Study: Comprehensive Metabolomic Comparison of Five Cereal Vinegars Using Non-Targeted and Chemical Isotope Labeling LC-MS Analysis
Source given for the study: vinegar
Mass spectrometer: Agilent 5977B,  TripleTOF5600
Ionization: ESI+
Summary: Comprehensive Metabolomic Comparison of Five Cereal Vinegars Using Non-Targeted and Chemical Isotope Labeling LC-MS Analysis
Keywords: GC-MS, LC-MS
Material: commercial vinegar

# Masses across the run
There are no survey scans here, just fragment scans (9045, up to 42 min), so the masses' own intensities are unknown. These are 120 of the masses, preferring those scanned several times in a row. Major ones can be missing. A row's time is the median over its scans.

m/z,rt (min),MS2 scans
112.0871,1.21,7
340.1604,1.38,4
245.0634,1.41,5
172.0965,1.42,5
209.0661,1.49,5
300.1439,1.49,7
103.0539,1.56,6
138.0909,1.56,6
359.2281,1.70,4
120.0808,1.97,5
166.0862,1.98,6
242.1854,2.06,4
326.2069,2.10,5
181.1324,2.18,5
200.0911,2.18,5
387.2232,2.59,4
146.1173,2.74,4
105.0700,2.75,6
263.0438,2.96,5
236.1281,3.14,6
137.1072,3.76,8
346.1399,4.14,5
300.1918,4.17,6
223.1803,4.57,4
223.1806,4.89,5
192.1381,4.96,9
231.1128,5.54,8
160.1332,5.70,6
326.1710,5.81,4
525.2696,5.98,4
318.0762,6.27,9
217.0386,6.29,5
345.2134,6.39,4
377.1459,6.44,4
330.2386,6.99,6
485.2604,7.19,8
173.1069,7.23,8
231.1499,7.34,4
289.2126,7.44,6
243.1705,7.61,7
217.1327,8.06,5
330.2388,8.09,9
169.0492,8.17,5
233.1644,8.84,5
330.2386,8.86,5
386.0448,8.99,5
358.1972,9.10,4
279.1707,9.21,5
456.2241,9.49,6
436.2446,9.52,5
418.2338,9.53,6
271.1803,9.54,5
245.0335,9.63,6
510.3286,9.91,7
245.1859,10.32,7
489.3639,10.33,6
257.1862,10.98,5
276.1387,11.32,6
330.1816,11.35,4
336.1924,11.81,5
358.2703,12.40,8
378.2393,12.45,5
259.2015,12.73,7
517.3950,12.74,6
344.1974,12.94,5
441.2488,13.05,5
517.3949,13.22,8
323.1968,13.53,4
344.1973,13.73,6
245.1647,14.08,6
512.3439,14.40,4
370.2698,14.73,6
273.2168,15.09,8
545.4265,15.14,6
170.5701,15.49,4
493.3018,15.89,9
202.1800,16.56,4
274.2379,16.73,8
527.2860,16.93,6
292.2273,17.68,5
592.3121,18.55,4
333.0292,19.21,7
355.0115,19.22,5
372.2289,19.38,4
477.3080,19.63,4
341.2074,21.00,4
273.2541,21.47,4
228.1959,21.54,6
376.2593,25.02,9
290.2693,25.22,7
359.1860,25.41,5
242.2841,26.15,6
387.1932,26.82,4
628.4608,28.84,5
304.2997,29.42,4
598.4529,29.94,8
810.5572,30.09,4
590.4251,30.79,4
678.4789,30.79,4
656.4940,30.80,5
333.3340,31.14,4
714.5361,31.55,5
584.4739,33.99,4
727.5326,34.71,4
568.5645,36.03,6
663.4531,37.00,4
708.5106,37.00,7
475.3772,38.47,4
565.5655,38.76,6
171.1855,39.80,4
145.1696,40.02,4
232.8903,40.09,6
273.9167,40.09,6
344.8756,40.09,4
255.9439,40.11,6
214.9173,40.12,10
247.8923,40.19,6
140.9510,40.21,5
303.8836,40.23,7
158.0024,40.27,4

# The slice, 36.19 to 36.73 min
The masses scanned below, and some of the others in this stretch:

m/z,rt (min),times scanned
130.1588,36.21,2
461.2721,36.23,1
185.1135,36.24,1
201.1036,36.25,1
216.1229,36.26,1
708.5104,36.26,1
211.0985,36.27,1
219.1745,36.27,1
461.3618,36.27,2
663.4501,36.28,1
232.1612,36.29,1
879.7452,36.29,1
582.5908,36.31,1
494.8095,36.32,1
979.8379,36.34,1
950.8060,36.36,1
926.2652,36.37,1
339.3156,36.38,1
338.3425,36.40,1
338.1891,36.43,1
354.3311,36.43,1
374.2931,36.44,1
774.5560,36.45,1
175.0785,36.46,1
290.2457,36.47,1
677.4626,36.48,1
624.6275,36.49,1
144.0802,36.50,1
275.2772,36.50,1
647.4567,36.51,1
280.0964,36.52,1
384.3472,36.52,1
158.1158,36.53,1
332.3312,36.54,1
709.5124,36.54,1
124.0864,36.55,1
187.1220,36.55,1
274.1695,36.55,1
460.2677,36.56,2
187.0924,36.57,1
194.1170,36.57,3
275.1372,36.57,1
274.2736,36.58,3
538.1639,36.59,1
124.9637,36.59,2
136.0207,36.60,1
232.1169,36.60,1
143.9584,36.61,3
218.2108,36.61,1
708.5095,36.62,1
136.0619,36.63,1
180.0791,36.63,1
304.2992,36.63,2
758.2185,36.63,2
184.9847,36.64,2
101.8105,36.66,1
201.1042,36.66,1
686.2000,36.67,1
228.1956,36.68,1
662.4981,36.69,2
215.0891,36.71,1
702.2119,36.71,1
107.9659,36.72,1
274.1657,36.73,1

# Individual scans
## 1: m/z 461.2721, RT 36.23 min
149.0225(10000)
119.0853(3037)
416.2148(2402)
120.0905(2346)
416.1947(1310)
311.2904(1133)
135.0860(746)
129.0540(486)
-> Losses from the precursor: C2H7N to 416.2148. Fragments with one fitting formula: 119.0853 C9H11+.

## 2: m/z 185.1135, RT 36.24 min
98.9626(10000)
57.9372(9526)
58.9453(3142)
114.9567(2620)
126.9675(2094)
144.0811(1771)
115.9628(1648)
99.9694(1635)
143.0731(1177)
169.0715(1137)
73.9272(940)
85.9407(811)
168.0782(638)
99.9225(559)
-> Likely inorganic or metal-containing ion.

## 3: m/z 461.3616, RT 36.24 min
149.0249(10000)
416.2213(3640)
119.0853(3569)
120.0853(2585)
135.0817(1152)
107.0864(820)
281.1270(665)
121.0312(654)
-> Fragments with one fitting formula: 135.0817 C9H11O+, 119.0853 C9H11+, 107.0864 C8H11+.

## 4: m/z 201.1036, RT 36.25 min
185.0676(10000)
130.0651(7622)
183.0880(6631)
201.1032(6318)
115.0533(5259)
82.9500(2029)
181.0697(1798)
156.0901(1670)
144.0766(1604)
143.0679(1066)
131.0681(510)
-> Best ion formula, uncertain: C12H13N2O+. Another ion of the same compound would help confirm this. Much of the strong signal is not assigned to this ion.

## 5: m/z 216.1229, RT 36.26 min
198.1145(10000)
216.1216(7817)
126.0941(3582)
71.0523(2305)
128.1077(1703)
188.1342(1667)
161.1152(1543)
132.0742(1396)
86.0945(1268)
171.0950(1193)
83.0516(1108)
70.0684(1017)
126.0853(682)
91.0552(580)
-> Best ion formula, uncertain: C10H18NO4+. This scan alone may not settle the call.

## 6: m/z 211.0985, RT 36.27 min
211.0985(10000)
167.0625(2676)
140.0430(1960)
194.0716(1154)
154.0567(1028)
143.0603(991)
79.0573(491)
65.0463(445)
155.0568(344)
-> Best ion formula, uncertain: C12H11N4+.

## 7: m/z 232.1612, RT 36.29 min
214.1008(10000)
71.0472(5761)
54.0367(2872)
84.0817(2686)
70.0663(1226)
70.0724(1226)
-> No confident match or formula.

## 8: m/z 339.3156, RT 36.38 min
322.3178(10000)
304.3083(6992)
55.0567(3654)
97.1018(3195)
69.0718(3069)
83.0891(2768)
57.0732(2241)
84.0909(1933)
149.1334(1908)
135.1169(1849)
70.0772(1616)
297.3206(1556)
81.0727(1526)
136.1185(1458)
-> Fragments with one fitting formula: 135.1169 C10H15+, 97.1018 C7H13+.

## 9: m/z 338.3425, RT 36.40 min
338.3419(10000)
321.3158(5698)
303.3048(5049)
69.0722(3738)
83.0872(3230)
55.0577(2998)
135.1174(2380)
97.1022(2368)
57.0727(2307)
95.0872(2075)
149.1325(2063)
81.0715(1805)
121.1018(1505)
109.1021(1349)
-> A weak lead: FA 22:1 amide, C22H43NO, [M+H]+.
Assigned peaks:
338.3419 = C22H44NO+ precursor
321.3158 = C22H41O+ loss of NH3
303.3048 = C22H39+ loss of H2O + NH3
149.1325 = C11H17+
135.1174 = C10H15+
121.1018 = C9H13+
109.1021 = C8H13+
97.1022 = C7H13+

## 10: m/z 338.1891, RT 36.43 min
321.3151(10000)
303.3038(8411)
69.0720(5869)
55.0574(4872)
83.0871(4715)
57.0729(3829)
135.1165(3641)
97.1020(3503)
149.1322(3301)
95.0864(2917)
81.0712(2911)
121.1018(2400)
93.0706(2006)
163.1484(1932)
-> Fragments with one fitting formula: 163.1484 C12H19+, 149.1322 C11H17+, 135.1165 C10H15+, 121.1018 C9H13+, 97.1020 C7H13+, 95.0864 C7H11+, 93.0706 C7H9+, 81.0712 C6H9+.

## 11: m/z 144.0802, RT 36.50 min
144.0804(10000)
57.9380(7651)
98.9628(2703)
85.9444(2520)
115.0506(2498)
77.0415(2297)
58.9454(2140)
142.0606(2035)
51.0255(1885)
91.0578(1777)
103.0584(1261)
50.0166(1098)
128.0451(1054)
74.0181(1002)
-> Best ion formula, uncertain: C10H10N+. Possibly formed in the source. Much of the strong signal is not assigned to this ion.

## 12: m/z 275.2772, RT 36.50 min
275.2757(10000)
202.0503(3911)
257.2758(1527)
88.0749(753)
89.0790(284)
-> The ion is C16H36NO2+. The selected precursor is its M+1 isotope peak.

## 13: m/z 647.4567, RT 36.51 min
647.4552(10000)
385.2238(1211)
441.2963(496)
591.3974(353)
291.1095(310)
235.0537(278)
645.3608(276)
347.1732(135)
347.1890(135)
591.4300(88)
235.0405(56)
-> Best ion formula, uncertain: C42H64O3P+. This spectrum alone may not be enough to confirm it.

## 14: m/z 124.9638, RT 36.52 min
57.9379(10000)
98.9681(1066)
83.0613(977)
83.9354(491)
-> Likely inorganic or metal-containing ion. This scan alone may not settle the call.

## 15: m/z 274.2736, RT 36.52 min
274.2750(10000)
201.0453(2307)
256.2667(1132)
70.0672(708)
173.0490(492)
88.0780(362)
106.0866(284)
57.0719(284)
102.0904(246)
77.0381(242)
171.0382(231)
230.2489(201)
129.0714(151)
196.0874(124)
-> Ion C16H36NO2+, likely [M+NH4]+ of C16H32O2; structure open.

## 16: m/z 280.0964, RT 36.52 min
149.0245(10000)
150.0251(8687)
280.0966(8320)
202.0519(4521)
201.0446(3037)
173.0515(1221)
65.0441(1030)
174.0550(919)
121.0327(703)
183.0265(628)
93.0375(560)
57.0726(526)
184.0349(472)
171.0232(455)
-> Best ion formula, uncertain: C18H16OP+. The selected precursor is its M+1 isotope peak.

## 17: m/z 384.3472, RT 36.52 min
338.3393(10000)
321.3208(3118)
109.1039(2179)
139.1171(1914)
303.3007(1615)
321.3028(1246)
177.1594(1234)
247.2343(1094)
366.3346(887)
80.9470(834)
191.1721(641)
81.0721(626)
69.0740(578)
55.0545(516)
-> The ion is C23H46NO3+. This scan alone may not settle the call.

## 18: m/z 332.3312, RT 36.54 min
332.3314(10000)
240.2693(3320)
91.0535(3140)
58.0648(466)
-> [M]+ of C23H42N: Benzyl-dimethyl-tetradecylammonium, CCCCCCCCCCCCCC[N+](C)(C)Cc1ccccc1, or an isomer much like it. Likely class: Benzene and substituted derivatives.
Possible structures for C23H42N [M]+ (probability):
0.48 Benzyl-dimethyl-tetradecylammonium, CCCCCCCCCCCCCC[N+](C)(C)Cc1ccccc1
0.52 other
Assigned peaks:
332.3314 = C23H42N+ precursor
240.2693 = C16H34N+ loss of C7H8
91.0535 = C7H7+
58.0648 = C3H8N+

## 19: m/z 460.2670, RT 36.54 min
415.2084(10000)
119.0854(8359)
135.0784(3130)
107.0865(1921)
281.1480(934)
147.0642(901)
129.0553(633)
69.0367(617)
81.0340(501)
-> Losses from the precursor: C2H7N to 415.2084. Fragments with one fitting formula: 129.0553 C6H9O3+, 119.0854 C9H11+, 107.0865 C8H11+. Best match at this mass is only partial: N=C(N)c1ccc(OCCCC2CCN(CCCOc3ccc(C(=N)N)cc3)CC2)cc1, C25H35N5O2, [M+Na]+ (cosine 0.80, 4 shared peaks).

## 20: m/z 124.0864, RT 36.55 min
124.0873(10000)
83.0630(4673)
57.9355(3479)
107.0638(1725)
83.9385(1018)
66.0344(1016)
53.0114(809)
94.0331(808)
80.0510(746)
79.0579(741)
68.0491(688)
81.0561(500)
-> Best ion formula, uncertain: C6H10N3+.

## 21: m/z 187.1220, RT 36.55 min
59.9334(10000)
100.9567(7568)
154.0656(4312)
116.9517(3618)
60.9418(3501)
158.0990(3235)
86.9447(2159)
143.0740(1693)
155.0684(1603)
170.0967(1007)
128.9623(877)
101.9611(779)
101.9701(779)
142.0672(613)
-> Best ion formula, uncertain: C12H15N2+. Much of the strong signal is not assigned to this ion.

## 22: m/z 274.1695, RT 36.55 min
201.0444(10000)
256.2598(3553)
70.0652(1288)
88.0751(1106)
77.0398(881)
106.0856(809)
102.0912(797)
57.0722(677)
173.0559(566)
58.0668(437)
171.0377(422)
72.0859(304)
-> Fragments with one fitting formula: 88.0751 C4H10NO+, 70.0652 C4H8N+.

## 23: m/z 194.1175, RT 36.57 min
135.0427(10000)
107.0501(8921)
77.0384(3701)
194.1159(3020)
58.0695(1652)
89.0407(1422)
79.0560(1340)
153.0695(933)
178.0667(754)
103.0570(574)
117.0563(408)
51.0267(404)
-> Best ion formula, uncertain: C11H16NO2+. This spectrum alone may not be enough to confirm it.

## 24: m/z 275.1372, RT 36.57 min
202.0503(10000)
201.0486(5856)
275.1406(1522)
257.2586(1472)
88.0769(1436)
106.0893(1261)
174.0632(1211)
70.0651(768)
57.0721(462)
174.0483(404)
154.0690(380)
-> Best ion formula, uncertain: C15H19N2O3+. This spectrum alone may not be enough to confirm it.
Assigned peaks:
275.1406 = C15H19N2O3+ precursor
202.0503 = C11H8NO3+ loss of C4H11N
88.0769 = C4H10NO+
70.0651 = C4H8N+

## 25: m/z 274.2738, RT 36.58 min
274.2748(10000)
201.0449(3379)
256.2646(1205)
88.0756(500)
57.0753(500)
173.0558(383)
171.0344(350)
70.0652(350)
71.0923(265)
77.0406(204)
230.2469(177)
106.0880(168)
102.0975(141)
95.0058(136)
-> The ion is C16H36NO2+.

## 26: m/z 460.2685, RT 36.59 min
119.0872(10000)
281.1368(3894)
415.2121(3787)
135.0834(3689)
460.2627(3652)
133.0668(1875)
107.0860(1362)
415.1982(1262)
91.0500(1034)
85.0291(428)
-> Losses from the precursor: C2H7N to 415.2121. Fragments with one fitting formula: 107.0860 C8H11+.

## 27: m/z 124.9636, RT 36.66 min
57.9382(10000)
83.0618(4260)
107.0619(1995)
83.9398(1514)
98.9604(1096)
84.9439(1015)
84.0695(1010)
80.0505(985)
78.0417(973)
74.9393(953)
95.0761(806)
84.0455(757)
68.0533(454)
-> Likely inorganic or metal-containing ion.

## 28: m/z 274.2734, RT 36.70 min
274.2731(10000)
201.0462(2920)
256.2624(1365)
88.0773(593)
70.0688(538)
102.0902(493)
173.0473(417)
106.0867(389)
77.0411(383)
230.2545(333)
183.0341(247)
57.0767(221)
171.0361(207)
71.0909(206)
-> Losses from the precursor: H2O to 256.2624. Fragments with one fitting formula: 106.0867 C4H12NO2+.

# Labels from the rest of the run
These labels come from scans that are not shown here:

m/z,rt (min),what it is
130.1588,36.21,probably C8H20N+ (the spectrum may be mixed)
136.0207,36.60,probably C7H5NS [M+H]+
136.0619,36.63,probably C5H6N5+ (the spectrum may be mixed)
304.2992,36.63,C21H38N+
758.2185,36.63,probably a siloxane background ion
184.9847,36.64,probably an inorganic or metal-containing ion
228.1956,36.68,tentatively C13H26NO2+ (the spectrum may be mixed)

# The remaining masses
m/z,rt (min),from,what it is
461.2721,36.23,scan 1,unlabelled
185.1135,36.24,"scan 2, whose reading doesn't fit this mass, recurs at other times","unlabelled (perhaps background, or a peak's tail)"
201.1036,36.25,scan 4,tentatively C12H13N2O+ (the spectrum may be mixed)
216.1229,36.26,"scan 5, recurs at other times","tentatively C10H18NO4+ (perhaps background, or a peak's tail)"
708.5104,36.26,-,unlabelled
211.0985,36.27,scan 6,tentatively C12H11N4+
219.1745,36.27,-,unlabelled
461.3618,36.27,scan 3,unlabelled
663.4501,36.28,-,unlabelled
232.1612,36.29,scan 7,unlabelled
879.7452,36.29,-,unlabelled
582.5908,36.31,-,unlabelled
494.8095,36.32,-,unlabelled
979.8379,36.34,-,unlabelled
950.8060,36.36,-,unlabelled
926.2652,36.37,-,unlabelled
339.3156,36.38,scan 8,unlabelled
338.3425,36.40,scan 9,"tentatively FA 22:1 amide, C22H43NO [M+H]+, usually a lab contaminant"
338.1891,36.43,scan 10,unlabelled
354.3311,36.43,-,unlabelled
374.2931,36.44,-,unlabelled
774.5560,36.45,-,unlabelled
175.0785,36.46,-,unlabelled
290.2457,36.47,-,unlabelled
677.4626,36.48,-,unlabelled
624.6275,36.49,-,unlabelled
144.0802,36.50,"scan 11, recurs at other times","tentatively C10H10N+ (the spectrum may be mixed) (perhaps background, or a peak's tail)"
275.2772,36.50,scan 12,perhaps an isotope peak of C16H36NO2+
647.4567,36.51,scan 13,tentatively C42H64O3P+
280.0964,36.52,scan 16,perhaps an isotope peak of C18H16OP+
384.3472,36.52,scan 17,probably C23H46NO3+
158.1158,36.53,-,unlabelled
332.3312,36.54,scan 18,"Benzyl-dimethyl-tetradecylammonium or an isomer, C23H42N [M]+, usually a lab contaminant"
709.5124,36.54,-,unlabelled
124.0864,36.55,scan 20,tentatively C6H10N3+
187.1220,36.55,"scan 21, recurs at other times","tentatively C12H15N2+ (the spectrum may be mixed) (perhaps background, or a peak's tail)"
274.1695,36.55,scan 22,unlabelled
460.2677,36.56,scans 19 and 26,unlabelled
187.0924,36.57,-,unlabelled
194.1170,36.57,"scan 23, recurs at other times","tentatively C11H16NO2+ (perhaps background, or a peak's tail)"
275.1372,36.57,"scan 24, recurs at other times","tentatively C15H19N2O3+ (perhaps background, or a peak's tail)"
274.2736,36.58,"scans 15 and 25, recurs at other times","probably C16H32O2 [M+NH4]+ (perhaps background, or a peak's tail)"
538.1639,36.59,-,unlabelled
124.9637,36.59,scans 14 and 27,probably an inorganic or metal-containing ion
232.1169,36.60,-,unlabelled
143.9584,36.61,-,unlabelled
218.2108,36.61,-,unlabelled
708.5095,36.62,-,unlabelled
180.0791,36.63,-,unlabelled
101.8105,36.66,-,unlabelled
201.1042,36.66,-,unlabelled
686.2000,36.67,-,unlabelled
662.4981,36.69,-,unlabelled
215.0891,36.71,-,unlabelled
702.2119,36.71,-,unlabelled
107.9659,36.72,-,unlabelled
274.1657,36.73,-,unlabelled